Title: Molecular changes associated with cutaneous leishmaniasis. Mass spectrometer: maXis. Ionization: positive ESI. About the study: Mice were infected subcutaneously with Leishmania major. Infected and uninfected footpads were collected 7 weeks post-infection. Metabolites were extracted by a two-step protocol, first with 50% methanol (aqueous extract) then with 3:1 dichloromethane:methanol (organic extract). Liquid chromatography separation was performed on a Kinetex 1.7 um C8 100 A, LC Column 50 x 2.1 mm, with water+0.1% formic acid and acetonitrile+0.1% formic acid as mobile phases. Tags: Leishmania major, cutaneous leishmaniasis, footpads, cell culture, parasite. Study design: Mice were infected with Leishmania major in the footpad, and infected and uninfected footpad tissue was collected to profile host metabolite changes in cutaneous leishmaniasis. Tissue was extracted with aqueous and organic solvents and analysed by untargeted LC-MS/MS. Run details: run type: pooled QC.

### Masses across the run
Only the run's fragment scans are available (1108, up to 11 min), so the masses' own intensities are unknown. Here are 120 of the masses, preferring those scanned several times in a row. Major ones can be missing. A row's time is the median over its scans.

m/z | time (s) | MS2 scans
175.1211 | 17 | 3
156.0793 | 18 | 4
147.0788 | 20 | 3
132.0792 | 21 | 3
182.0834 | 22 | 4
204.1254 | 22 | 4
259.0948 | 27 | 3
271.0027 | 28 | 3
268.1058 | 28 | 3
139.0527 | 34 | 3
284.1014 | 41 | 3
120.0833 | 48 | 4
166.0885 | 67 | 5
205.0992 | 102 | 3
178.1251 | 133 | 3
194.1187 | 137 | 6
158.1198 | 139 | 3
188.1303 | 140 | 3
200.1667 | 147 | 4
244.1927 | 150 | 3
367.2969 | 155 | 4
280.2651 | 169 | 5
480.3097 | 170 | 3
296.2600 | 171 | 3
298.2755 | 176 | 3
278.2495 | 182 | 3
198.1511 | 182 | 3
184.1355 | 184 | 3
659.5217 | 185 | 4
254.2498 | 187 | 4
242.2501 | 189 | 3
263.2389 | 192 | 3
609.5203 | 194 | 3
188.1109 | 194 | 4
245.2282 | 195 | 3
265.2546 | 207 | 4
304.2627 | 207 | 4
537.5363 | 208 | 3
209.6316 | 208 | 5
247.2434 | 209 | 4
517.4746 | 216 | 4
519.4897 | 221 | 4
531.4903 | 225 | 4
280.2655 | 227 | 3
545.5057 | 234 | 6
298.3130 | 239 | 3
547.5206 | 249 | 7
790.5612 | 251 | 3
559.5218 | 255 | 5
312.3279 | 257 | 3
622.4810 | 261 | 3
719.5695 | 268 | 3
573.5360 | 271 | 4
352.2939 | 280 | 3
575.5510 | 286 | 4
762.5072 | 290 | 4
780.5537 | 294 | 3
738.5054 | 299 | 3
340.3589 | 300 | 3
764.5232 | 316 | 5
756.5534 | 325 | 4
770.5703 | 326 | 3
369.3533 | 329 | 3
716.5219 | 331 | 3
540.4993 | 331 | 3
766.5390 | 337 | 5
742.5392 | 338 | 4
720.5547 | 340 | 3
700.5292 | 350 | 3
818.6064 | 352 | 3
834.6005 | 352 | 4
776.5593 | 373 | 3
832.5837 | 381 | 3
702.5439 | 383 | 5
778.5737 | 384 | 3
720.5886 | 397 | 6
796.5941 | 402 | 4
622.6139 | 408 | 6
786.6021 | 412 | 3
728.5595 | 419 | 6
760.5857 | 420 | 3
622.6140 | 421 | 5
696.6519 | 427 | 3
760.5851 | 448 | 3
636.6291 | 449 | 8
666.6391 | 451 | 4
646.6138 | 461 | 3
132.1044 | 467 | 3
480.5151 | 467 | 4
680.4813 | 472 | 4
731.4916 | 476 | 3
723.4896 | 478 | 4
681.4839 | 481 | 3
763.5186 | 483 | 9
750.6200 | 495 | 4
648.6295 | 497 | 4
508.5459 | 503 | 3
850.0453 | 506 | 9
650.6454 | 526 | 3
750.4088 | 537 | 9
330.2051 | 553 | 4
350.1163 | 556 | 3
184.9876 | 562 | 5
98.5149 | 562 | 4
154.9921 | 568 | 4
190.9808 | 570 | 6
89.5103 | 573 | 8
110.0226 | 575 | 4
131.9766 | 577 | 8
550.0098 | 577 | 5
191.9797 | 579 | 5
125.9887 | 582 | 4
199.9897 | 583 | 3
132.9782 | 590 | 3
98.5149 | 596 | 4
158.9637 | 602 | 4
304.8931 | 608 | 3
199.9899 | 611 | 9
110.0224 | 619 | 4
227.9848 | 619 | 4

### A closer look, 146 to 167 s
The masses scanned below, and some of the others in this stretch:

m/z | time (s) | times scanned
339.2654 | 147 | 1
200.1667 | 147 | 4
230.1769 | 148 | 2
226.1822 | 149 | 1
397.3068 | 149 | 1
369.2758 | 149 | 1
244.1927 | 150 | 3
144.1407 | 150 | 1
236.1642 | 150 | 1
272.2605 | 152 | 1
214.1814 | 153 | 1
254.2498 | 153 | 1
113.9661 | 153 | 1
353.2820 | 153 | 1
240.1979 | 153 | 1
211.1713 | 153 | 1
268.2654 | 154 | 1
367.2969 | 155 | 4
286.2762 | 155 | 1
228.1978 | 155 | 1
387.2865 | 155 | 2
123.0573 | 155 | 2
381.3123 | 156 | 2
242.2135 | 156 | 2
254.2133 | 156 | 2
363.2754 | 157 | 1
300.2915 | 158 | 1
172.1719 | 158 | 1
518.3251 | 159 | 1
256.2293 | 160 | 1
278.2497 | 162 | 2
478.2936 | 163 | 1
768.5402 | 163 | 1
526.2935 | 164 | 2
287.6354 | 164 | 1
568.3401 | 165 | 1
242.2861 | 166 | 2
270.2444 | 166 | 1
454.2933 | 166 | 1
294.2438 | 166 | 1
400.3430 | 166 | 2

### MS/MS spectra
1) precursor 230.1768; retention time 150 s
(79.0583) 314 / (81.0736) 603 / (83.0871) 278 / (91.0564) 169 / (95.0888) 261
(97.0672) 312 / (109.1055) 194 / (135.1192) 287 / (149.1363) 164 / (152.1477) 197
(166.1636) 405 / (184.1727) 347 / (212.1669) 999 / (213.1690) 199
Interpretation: Best ion formula, uncertain: C12H24NO3+. Some main peaks are unassigned, so the spectrum may be mixed.

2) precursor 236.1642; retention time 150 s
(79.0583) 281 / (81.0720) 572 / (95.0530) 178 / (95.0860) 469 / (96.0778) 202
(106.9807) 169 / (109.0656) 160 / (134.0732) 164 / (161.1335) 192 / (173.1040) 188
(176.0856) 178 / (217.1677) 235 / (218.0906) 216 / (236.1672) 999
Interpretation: Losses from the precursor: C2H5NO2 to 161.1335. Formula: undetermined. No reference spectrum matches.

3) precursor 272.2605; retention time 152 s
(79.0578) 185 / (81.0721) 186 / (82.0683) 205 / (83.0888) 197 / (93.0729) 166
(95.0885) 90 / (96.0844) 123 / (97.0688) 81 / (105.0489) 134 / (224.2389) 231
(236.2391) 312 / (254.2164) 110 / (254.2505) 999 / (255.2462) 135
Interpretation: Ion C16H34NO2+, likely [M+H]+ of C16H33NO2; structure open. A better scan would help confirm this. Confidence 0.82.
Fragment ions: m/z 224.2389 C15H30N+ (loss of CH4O2) | m/z 236.2391 C16H30N+ (loss of 2 H2O) | m/z 254.2505 C16H32NO+ (loss of H2O)

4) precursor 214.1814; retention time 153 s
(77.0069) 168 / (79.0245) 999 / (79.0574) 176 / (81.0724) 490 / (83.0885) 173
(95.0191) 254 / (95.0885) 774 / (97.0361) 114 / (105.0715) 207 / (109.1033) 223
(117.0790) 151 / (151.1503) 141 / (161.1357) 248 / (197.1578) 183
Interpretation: Ion C12H24NO2+, likely [M+NH4]+ of C12H20O2; structure open. Some main peaks are unassigned, so the spectrum may be mixed.

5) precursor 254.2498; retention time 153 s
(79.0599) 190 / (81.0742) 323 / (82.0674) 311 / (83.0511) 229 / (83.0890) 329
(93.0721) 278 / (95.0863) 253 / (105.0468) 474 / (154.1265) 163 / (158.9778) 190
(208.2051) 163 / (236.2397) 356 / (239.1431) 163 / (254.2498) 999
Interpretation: Losses from the precursor: H2O to 236.2397. Formula: undetermined. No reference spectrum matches.

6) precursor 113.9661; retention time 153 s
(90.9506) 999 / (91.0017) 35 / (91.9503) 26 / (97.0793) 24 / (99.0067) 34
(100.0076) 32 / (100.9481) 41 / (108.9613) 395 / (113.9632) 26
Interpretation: Likely inorganic or metal-containing ion. A better scan would help confirm this. Confidence 0.76.

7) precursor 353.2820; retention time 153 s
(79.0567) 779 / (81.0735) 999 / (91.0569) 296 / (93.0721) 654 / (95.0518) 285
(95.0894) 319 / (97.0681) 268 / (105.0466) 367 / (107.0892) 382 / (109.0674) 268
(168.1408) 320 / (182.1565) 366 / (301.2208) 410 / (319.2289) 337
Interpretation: Formula: undetermined. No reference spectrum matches.

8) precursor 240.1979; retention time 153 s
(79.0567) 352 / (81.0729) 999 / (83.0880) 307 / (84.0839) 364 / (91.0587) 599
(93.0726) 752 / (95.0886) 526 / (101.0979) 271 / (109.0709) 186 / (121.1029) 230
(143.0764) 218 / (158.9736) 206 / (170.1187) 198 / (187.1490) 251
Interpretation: Best ion formula, uncertain: C14H26NO2+. A better scan would help confirm this. Some main peaks are unassigned, so the spectrum may be mixed.

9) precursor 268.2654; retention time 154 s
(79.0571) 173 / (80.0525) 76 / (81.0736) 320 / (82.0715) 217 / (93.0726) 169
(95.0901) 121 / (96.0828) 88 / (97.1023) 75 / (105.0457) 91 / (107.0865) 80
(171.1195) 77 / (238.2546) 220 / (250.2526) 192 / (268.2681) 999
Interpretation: Losses from the precursor: CH2O to 238.2546. Formula: undetermined. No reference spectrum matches.

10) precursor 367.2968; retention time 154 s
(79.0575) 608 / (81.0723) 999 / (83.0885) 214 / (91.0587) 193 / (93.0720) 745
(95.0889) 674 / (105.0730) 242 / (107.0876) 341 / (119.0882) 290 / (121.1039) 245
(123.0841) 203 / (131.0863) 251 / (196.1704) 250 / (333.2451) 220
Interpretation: Best ion formula, uncertain: C26H39O+. The call may need more than this one scan. Some main peaks are unassigned, so the spectrum may be mixed.

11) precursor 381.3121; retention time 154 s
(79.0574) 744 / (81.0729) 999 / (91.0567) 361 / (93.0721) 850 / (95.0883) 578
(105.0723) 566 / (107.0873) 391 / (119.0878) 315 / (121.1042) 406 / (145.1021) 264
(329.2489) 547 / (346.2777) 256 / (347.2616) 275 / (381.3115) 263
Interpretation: Best ion formula, uncertain: C22H41N2O3+. Some main peaks are unassigned, so the spectrum may be mixed.

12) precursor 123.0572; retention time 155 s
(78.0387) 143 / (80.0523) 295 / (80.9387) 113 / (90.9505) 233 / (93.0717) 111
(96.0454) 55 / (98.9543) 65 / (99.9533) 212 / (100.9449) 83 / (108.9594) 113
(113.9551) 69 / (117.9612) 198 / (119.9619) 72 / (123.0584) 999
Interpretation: Losses from the precursor: HCN to 96.0454, HNCO to 80.0523. Formula: undetermined. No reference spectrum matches.

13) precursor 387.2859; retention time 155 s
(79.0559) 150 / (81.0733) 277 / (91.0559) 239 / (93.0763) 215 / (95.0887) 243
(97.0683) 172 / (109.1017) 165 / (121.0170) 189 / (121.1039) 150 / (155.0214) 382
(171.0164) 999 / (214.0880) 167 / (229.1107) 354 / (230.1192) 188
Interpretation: Formula: undetermined. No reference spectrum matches.

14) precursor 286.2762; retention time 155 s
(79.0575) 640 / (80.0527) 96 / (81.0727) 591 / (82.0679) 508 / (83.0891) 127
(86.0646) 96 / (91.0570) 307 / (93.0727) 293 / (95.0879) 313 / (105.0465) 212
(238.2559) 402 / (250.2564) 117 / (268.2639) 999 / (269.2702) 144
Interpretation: Best ion formula, uncertain: C17H36NO2+. A better scan would help confirm this. Some main peaks are unassigned, so the spectrum may be mixed.

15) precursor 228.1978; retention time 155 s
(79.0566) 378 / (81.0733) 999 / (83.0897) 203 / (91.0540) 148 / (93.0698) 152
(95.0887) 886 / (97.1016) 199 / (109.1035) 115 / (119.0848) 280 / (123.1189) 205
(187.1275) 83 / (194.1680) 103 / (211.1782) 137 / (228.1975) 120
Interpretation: Composition C13H26NO2+; not identified further. A better scan would help confirm this. Some main peaks are unassigned, so the spectrum may be mixed.

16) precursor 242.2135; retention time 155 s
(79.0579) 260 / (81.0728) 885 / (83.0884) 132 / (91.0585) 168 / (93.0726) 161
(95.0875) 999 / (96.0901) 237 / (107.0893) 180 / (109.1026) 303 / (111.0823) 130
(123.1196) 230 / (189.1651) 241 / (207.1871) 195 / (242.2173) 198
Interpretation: Composition C14H28NO2+; not identified further. Some main peaks are unassigned, so the spectrum may be mixed.

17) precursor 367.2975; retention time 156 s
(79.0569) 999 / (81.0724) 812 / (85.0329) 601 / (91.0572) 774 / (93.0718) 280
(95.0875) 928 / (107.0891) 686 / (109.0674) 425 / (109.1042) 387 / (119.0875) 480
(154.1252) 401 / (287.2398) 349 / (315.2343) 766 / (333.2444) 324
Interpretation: Formula: undetermined. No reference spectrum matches.

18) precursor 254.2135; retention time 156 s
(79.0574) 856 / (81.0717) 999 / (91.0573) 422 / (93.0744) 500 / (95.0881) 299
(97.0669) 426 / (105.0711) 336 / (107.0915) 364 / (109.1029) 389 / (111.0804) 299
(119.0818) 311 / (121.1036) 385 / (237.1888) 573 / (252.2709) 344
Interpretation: Best ion formula, uncertain: C15H28NO2+. Some main peaks are unassigned, so the spectrum may be mixed.

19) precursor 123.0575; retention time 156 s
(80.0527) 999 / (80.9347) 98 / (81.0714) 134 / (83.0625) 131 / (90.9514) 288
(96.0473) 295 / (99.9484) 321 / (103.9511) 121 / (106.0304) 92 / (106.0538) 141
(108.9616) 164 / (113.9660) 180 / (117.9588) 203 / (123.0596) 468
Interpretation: Losses from the precursor: HCN to 96.0473, HNCO to 80.0527. Formula: undetermined. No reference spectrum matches.

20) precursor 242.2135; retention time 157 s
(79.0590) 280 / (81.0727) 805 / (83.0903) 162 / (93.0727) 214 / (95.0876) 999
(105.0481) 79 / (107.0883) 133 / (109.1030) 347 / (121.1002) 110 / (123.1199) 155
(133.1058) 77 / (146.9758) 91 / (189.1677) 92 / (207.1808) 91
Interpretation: Composition C14H28NO2+; not identified further. Some main peaks are unassigned, so the spectrum may be mixed.

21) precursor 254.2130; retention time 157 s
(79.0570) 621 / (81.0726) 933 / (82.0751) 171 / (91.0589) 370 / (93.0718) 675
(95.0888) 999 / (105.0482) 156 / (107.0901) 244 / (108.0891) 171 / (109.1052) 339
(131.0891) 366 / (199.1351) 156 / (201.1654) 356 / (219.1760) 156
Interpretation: Best ion formula, uncertain: C15H28NO2+. Some main peaks are unassigned, so the spectrum may be mixed.

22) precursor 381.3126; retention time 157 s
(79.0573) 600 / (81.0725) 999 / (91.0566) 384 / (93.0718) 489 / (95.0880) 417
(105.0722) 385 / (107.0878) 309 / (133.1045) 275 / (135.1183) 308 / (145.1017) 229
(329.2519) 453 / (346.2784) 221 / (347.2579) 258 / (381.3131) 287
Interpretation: Best ion formula, uncertain: C22H41N2O3+. A better scan would help confirm this. Some main peaks are unassigned, so the spectrum may be mixed.

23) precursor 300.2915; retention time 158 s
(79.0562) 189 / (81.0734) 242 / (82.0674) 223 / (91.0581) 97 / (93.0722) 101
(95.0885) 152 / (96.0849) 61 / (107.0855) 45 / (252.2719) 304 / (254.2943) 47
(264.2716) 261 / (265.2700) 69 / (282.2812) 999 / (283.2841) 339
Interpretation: Composition C18H38NO2+; not identified further. A better scan would help confirm this.

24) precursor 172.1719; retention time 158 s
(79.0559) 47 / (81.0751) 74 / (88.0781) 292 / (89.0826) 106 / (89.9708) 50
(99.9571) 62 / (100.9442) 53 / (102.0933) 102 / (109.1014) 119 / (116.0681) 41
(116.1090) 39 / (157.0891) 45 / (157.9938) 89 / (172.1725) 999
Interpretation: Losses from the precursor: C4H8 to 116.1090. Formula: undetermined. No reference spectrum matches.

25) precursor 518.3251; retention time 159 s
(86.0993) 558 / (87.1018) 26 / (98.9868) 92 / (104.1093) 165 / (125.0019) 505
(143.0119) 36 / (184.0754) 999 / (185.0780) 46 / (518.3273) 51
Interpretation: Ion C26H49NO7P+, likely [M+H]+ of C26H48NO7P; structure open. Confidence 0.77. Class: Glycerophospholipids.

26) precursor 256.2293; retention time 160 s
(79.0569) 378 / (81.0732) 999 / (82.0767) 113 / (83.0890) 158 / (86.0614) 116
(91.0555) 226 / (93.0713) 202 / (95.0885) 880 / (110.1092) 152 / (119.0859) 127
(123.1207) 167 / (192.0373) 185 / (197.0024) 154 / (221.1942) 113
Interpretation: Best ion formula, uncertain: C15H30NO2+. A better scan would help confirm this. Some main peaks are unassigned, so the spectrum may be mixed.

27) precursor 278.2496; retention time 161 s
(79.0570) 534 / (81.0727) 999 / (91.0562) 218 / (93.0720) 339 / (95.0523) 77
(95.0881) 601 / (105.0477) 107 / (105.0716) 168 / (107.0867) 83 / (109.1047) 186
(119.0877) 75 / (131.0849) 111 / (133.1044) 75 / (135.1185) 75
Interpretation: Composition C18H32NO+; not identified further. Some main peaks are unassigned, so the spectrum may be mixed.

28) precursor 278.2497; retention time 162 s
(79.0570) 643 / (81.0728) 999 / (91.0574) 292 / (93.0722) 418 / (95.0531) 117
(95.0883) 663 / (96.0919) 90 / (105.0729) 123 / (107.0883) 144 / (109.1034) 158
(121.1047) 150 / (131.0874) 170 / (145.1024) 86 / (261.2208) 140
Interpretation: Composition C18H32NO+; not identified further. Some main peaks are unassigned, so the spectrum may be mixed.

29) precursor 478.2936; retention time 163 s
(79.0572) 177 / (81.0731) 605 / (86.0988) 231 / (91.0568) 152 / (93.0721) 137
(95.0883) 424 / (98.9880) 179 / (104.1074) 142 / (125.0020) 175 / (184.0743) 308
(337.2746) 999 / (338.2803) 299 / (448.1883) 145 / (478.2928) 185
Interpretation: Best ion formula, uncertain: C23H45NO7P+.

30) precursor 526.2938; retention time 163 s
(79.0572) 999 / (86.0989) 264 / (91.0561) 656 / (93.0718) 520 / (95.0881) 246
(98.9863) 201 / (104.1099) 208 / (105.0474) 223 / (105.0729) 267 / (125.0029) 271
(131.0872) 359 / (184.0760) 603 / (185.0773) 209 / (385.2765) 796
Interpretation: Composition C27H45NO7P+; not identified further. Confidence 0.99. Class: Glycerophospholipids.
Fragment ions: m/z 131.0872 C10H11+ | m/z 184.0760 C12H10NO+ | m/z 385.2765 C25H37O3+ (loss of C2H8NO4P)

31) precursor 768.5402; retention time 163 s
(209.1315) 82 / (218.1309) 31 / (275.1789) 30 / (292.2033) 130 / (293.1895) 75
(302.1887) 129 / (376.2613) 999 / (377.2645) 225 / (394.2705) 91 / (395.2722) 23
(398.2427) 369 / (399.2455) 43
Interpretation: Best ion formula, uncertain: C42H70N7O6+. This ion alone may not settle the call. Confidence 0.77.
Fragment ions: m/z 209.1315 C16H17+ | m/z 292.2033 C16H26N3O2+ | m/z 293.1895 C21H25O+

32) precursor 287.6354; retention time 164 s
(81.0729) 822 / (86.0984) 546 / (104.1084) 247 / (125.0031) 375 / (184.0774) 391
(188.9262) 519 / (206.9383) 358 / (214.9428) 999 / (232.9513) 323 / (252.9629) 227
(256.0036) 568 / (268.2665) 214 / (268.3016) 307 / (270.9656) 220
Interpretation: Formula: undetermined. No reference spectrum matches.

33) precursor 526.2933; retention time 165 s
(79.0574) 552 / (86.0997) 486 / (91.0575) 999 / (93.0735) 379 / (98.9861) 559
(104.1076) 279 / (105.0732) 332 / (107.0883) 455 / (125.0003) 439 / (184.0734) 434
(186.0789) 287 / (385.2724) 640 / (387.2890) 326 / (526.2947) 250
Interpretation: Losses from the precursor: C2H8NO4P to 385.2724. Formula: undetermined. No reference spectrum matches.

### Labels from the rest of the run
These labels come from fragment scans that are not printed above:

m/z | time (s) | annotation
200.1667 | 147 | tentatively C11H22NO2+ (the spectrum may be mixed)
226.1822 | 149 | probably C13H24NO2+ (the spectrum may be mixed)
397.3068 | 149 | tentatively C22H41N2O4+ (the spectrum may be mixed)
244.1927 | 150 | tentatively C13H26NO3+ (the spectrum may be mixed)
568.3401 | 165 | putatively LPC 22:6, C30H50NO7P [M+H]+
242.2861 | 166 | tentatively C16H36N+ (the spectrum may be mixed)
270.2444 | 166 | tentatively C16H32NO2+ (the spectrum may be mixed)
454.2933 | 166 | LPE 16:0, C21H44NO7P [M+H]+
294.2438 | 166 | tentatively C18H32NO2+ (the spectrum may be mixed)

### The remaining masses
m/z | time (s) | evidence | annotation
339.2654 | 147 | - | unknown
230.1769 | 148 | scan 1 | tentatively C12H24NO3+ (the spectrum may be mixed)
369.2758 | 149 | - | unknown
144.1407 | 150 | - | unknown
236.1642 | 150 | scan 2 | unknown
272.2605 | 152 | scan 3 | probably C16H33NO2 [M+H]+
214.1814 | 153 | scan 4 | probably C12H20O2 [M+NH4]+ (the spectrum may be mixed)
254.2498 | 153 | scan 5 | unknown
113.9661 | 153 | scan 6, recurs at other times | probably an inorganic or metal-containing ion (perhaps background, or a peak's tail)
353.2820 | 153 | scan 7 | unknown
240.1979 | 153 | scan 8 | tentatively C14H26NO2+ (the spectrum may be mixed)
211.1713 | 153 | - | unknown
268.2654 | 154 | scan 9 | unknown
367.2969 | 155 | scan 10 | tentatively C26H39O+ (the spectrum may be mixed)
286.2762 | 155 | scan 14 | tentatively C17H36NO2+ (the spectrum may be mixed)
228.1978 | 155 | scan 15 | probably C13H26NO2+ (the spectrum may be mixed)
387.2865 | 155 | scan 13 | unknown
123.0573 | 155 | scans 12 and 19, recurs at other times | unknown (perhaps background, or a peak's tail)
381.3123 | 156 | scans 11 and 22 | tentatively C22H41N2O3+ (the spectrum may be mixed)
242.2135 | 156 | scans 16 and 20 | probably C14H28NO2+ (the spectrum may be mixed)
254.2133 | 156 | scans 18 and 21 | tentatively C15H28NO2+ (the spectrum may be mixed)
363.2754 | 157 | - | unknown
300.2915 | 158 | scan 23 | probably C18H38NO2+
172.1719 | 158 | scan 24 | unknown
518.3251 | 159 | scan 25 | probably C26H48NO7P [M+H]+
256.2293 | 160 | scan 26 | tentatively C15H30NO2+ (the spectrum may be mixed)
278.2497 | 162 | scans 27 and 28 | probably C18H32NO+ (the spectrum may be mixed)
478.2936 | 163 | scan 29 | tentatively C23H45NO7P+
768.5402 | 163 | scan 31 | tentatively C42H70N7O6+
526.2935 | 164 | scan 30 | C27H45NO7P+
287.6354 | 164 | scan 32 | unknown
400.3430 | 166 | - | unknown